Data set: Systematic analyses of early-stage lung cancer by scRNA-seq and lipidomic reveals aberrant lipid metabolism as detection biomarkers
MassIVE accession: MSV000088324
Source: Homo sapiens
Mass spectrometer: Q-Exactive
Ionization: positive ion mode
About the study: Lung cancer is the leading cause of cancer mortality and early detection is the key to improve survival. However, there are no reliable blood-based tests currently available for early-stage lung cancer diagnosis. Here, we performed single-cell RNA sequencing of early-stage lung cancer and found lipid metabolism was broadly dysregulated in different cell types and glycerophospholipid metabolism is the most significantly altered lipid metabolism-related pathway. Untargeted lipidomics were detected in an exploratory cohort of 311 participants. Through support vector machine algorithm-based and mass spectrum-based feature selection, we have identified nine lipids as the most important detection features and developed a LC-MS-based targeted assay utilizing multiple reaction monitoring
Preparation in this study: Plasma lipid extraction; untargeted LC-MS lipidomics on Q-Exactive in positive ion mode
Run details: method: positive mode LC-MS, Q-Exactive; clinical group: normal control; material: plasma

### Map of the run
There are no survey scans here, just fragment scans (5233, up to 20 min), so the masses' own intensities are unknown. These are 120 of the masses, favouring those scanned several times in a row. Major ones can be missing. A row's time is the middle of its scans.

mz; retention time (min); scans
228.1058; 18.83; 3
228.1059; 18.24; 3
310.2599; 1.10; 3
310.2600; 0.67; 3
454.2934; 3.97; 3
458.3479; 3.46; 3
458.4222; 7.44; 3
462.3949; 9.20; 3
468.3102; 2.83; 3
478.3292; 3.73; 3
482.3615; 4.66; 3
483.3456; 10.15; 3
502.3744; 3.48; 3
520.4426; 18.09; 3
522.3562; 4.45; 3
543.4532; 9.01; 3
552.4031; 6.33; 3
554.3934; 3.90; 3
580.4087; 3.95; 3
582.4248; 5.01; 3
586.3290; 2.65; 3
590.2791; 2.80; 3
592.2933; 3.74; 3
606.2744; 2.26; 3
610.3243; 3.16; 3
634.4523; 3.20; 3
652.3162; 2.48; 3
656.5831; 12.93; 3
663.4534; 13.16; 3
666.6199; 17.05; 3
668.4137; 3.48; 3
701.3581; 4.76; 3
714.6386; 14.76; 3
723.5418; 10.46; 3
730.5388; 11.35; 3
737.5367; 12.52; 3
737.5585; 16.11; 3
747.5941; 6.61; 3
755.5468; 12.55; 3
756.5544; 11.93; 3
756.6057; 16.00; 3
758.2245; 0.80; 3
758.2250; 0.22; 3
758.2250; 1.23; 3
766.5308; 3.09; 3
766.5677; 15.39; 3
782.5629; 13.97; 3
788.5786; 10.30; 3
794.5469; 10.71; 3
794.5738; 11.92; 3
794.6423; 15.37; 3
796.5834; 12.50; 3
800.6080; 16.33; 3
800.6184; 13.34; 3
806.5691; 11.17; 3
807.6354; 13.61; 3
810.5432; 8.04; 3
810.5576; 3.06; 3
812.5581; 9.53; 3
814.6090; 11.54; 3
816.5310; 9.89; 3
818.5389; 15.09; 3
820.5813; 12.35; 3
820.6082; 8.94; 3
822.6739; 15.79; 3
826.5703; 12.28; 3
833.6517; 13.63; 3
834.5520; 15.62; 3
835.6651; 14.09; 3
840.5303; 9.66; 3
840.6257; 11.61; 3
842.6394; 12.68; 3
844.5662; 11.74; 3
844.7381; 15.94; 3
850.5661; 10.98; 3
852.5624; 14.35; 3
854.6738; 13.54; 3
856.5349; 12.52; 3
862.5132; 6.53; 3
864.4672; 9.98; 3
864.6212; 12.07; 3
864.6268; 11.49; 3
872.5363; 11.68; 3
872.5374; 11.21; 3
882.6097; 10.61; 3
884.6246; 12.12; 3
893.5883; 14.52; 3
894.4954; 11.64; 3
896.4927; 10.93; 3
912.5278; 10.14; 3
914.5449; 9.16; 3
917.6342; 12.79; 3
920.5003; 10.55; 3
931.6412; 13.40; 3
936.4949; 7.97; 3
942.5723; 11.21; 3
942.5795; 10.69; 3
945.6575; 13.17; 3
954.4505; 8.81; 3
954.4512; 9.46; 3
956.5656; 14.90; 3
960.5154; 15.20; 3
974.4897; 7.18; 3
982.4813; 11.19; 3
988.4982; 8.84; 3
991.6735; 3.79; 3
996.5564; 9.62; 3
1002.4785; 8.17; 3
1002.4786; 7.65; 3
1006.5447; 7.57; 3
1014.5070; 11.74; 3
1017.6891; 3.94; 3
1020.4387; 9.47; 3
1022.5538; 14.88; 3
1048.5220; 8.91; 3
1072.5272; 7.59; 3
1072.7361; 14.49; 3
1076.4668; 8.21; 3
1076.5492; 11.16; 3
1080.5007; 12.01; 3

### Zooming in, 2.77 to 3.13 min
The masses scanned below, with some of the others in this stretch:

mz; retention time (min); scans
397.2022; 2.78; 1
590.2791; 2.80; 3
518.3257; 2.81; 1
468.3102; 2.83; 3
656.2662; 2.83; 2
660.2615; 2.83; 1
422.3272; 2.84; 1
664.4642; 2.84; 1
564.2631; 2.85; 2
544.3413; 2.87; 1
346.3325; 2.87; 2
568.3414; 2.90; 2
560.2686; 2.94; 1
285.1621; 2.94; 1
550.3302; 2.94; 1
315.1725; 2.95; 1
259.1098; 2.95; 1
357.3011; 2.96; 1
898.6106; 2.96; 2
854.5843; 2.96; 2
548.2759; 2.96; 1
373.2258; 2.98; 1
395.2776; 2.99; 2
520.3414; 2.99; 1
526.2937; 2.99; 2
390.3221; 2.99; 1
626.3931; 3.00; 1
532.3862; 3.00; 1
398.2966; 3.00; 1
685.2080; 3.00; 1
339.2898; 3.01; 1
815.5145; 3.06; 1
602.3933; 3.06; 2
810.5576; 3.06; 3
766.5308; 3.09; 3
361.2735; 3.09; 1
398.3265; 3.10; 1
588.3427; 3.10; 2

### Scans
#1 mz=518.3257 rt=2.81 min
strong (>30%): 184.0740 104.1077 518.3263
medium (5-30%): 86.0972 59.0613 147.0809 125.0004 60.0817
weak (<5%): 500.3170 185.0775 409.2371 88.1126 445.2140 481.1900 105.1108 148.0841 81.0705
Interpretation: LPC 18:3, C26H48NO7P, [M+H]+; lysophosphatidylcholine by its class-specific fragments.
Fragment ions:
60.0817 C3H10N+
86.0972 C5H12N+
104.1077 C5H14NO+
125.0004 C2H6O4P+
147.0809 C10H11O+
500.3170 C26H47NO6P+ (loss of H2O)
518.3263 precursor

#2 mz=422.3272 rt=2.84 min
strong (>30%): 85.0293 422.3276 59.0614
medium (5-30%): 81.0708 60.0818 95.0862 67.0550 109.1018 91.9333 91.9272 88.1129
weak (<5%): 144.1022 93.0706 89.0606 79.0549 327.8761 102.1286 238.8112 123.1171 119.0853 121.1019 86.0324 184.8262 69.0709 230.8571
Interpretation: The ion is C25H44NO4+. Likely class: Fatty Acyls.
Fragment ions:
60.0818 C3H10N+
67.0550 C5H7+
81.0708 C6H9+
85.0293 C4H5O2+
88.1129 C5H14N+
93.0706 C7H9+
95.0862 C7H11+
109.1018 C8H13+
144.1022 C7H14NO2+
422.3276 precursor

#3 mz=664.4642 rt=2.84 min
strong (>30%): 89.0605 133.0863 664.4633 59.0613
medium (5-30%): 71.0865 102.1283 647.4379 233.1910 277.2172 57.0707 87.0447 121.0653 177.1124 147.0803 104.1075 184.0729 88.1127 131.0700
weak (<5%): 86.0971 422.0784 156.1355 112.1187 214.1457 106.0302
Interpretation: The ion is C34H66NO11+.
Fragment ions:
57.0707 C4H9+
71.0865 C5H11+
87.0447 C4H7O2+
89.0605 C4H9O2+
121.0653 C8H9O+
131.0700 C6H11O3+
133.0863 C6H13O3+
147.0803 C10H11O+
177.1124 C8H17O4+
233.1910 C16H25O+
277.2172 C18H29O2+
647.4379 C34H63O11+ (loss of NH3)
664.4633 precursor

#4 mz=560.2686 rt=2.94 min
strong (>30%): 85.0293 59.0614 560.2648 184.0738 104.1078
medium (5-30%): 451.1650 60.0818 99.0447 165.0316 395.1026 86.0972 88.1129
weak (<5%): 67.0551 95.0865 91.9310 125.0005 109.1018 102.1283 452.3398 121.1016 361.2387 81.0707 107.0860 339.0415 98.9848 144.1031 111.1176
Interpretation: Fragments with one fitting formula: 104.1078 C5H14NO+, 88.1129 C5H14N+, 86.0972 C5H12N+, 85.0293 C4H5O2+, 60.0818 C3H10N+, 59.0614 C2H7N2+. Commonly read as 104.1078 (choline), 85.0293 (the acylcarnitine marker), though other structures fit.

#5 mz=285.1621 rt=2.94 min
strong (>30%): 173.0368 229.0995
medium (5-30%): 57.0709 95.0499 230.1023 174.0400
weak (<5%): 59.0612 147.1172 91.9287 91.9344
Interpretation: Likely formula C15H25O3P ([M+H]+, ion C15H26O3P+). Likely class: Benzene and substituted derivatives.
Fragment ions:
57.0709 C4H9+
147.1172 C11H15+
173.0368 C7H10O3P+
229.0995 C11H18O3P+ (loss of C4H8)
Ranked candidates for C15H25O3P [M+H]+:
(2,4-ditert-butylphenoxy)-methylphosphinic acid, CC(C)(C)c1ccc(OP(C)(=O)O)c(C(C)(C)C)c1, p=0.32
(2,4-ditert-butylphenyl) methyl hydrogen phosphite, COP(O)Oc1ccc(C(C)(C)C)cc1C(C)(C)C, p=0.18
other, p=0.50

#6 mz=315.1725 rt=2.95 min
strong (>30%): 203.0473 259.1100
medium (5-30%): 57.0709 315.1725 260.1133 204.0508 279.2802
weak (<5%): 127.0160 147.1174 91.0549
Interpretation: Likely formula C16H27O4P ([M+H]+, ion C16H28O4P+). Likely class: Organic phosphoric acids and derivatives.
Fragment ions:
57.0709 C4H9+
127.0160 C2H8O4P+
203.0473 C8H12O4P+
259.1100 C12H20O4P+ (loss of C4H8)
315.1725 precursor
Ranked candidates for C16H27O4P [M+H]+:
COP(=O)(OC)Oc1ccc(C(C)(C)C)cc1C(C)(C)C (in silico), p=0.19
other, p=0.81

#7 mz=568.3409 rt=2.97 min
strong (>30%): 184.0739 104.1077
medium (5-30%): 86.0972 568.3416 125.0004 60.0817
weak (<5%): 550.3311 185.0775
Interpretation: Level 3: LPC 22:6 | C30H50NO7P | [M+H]+.
Fragment ions:
60.0817 C3H10N+
86.0972 C5H12N+
104.1077 C5H14NO+
125.0004 C2H6O4P+
568.3416 precursor

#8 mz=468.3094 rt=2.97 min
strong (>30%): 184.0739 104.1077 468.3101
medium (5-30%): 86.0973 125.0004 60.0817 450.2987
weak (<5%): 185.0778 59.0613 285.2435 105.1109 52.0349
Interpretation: Lipid: LPC 14:0 (C22H46NO7P, [M+H]+).
Fragment ions:
60.0817 C3H10N+
86.0973 C5H12N+
104.1077 C5H14NO+
125.0004 C2H6O4P+
450.2987 C22H45NO6P+ (loss of H2O)
468.3101 precursor

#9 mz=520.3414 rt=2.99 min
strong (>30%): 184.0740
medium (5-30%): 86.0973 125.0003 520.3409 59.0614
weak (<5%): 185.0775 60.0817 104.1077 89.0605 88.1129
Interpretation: Lipid: LPC 18:2 (C26H50NO7P, [M+H]+). Double-bond position and branching are not determined.
Fragment ions:
86.0973 C5H12N+
125.0003 C2H6O4P+
520.3409 precursor

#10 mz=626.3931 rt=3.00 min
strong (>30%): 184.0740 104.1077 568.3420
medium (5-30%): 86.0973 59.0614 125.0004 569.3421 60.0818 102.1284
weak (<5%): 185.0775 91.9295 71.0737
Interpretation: Fragments with one fitting formula: 104.1077 C5H14NO+, 102.1284 C6H16N+, 86.0973 C5H12N+, 60.0818 C3H10N+, 59.0614 C2H7N2+. Commonly read as 104.1077 (choline), though other structures fit.

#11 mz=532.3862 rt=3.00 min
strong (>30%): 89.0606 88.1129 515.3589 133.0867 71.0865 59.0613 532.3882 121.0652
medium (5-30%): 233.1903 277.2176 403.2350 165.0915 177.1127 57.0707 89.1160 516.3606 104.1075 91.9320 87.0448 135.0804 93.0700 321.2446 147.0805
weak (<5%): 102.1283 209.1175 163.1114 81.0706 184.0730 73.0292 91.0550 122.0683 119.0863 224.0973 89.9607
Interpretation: The ion is C28H54NO8+.
Fragment ions:
57.0707 C4H9+
71.0865 C5H11+
87.0448 C4H7O2+
93.0700 C7H9+
121.0652 C8H9O+
135.0804 C9H11O+
147.0805 C10H11O+
163.1114 C11H15O+
165.0915 C10H13O2+
209.1175 C12H17O3+
233.1903 C16H25O+
277.2176 C18H29O2+
403.2350 C20H35O8+
515.3589 C28H51O8+ (loss of NH3)
532.3882 precursor

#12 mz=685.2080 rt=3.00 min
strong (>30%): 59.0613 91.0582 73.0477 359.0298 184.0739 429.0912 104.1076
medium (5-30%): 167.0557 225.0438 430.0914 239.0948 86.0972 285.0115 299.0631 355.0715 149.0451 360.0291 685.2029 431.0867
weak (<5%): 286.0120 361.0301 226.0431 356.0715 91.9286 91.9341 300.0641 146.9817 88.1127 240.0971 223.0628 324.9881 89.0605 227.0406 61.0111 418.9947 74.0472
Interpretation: Reads as siloxane background ion.

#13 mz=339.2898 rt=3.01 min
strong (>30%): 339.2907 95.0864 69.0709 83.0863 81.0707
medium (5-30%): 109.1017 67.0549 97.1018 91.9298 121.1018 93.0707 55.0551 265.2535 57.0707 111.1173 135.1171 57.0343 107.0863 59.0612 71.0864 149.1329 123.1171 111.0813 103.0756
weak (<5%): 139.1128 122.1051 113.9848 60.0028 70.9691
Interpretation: The ion is C21H39O3+. Likely class: Glycerolipids.
Fragment ions:
55.0551 C4H7+
57.0343 C3H5O+
57.0707 C4H9+
67.0549 C5H7+
69.0709 C5H9+
71.0864 C5H11+
81.0707 C6H9+
83.0863 C6H11+
93.0707 C7H9+
95.0864 C7H11+
97.1018 C7H13+
103.0756 C5H11O2+
107.0863 C8H11+
109.1017 C8H13+
111.0813 C7H11O+
111.1173 C8H15+
121.1018 C9H13+
123.1171 C9H15+
135.1171 C10H15+
139.1128 C9H15O+
149.1329 C11H17+
265.2535 C18H33O+ (loss of C3H6O2)
339.2907 precursor

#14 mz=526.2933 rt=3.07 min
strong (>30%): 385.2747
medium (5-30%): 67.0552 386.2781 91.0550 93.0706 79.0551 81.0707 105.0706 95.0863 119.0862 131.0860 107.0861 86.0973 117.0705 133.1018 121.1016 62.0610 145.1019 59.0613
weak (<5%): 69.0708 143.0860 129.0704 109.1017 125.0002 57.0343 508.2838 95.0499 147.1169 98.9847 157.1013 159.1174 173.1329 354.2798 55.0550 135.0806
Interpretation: Fragments are those of a lysophosphatidylethanolamine. Mass fits LPE 22:6, C27H44NO7P, as [M+H]+.
Fragment ions:
62.0610 C2H8NO+
67.0552 C5H7+
69.0708 C5H9+
79.0551 C6H7+
81.0707 C6H9+
91.0550 C7H7+
93.0706 C7H9+
95.0863 C7H11+
105.0706 C8H9+
107.0861 C8H11+
117.0705 C9H9+
119.0862 C9H11+
121.1016 C9H13+
131.0860 C10H11+
133.1018 C10H13+
145.1019 C11H13+

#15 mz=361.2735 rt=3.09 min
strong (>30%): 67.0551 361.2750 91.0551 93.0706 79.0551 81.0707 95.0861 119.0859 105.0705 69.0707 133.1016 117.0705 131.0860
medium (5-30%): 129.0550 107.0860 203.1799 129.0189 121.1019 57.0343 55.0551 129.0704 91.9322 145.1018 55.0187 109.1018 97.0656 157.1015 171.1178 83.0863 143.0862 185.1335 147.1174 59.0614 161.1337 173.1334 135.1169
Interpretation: The ion is C23H37O3+.
Fragment ions:
55.0187 C3H3O+
55.0551 C4H7+
57.0343 C3H5O+
67.0551 C5H7+
69.0707 C5H9+
79.0551 C6H7+
81.0707 C6H9+
83.0863 C6H11+
91.0551 C7H7+
93.0706 C7H9+
95.0861 C7H11+
97.0656 C6H9O+
105.0705 C8H9+
107.0860 C8H11+
109.1018 C8H13+
117.0705 C9H9+
119.0859 C9H11+
121.1019 C9H13+
129.0550 C6H9O3+
129.0704 C10H9+
131.0860 C10H11+
133.1016 C10H13+
135.1169 C10H15+
143.0862 C11H11+
145.1018 C11H13+
147.1174 C11H15+
157.1015 C12H13+
161.1337 C12H17+
171.1178 C13H15+
173.1334 C13H17+
185.1335 C14H17+
203.1799 C15H23+
361.2750 precursor

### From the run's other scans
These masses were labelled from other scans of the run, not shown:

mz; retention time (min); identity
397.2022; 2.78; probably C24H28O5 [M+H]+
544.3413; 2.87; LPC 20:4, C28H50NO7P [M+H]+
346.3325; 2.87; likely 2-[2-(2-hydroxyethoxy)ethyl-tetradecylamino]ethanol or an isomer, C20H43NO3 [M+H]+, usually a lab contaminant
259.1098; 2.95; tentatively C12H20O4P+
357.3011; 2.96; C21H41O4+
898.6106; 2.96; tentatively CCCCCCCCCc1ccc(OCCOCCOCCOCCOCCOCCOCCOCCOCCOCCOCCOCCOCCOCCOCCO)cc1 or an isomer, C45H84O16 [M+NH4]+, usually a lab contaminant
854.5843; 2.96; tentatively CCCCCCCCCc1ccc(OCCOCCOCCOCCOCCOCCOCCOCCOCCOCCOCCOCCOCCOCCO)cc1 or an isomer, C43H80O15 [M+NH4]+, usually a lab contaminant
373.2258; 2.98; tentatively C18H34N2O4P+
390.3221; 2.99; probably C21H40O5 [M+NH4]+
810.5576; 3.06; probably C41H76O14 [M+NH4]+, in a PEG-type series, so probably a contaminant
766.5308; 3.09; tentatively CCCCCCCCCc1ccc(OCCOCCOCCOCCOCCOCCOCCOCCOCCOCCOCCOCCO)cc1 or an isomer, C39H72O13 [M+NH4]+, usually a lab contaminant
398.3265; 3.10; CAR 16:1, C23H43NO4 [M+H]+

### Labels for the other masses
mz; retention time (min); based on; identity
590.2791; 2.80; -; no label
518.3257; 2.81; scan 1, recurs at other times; LPC 18:3, C26H48NO7P [M+H]+ (perhaps background, or a peak's tail)
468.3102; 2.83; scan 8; LPC 14:0, C22H46NO7P [M+H]+
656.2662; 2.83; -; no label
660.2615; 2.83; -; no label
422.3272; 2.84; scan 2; C25H44NO4+
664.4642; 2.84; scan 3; C34H66NO11+
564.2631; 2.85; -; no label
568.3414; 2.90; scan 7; LPC 22:6, C30H50NO7P [M+H]+
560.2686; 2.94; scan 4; no label
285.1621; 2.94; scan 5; probably C15H25O3P [M+H]+
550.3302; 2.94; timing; probably [M+H-H2O]+ of the molecule that gives 568.3414 (LPC 22:6)
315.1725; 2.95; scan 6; probably C16H27O4P [M+H]+
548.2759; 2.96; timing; probably [M+Na]+ of the molecule that gives 526.2937 (LPE 22:6)
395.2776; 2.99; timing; probably [M+Na]+ of the molecule that gives 390.3221 (C21H40O5)
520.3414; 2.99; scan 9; LPC 18:2, C26H50NO7P [M+H]+
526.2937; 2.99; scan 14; LPE 22:6, C27H44NO7P [M+H]+
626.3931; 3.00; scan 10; no label
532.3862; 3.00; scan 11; C28H54NO8+
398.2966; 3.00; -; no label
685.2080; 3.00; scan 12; probably a siloxane background ion
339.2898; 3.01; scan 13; C21H39O3+
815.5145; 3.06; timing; probably [M+Na]+ of the molecule that gives 810.5576 (C41H76O14), in a PEG-type series, so probably a contaminant
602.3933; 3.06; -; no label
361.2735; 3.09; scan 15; C23H37O3+
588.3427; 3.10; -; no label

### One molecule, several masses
- At 2.90 min, 2 masses probably come from one molecule, LPC 22:6 (C30H50NO7P): 568.3414 [M+H]+ and 550.3302 [M+H-H2O]+.
- At 2.99 min, 2 masses probably come from one molecule, LPE 22:6 (C27H44NO7P): 526.2937 [M+H]+ and 548.2759 [M+Na]+.
- At 2.99 min, 2 masses probably come from one molecule, C21H40O5: 390.3221 [M+NH4]+ and 395.2776 [M+Na]+.
- At 3.06 min, 2 masses probably come from one molecule, C41H76O14, in a PEG-type series, so probably a contaminant: 810.5576 [M+NH4]+ and 815.5145 [M+Na]+.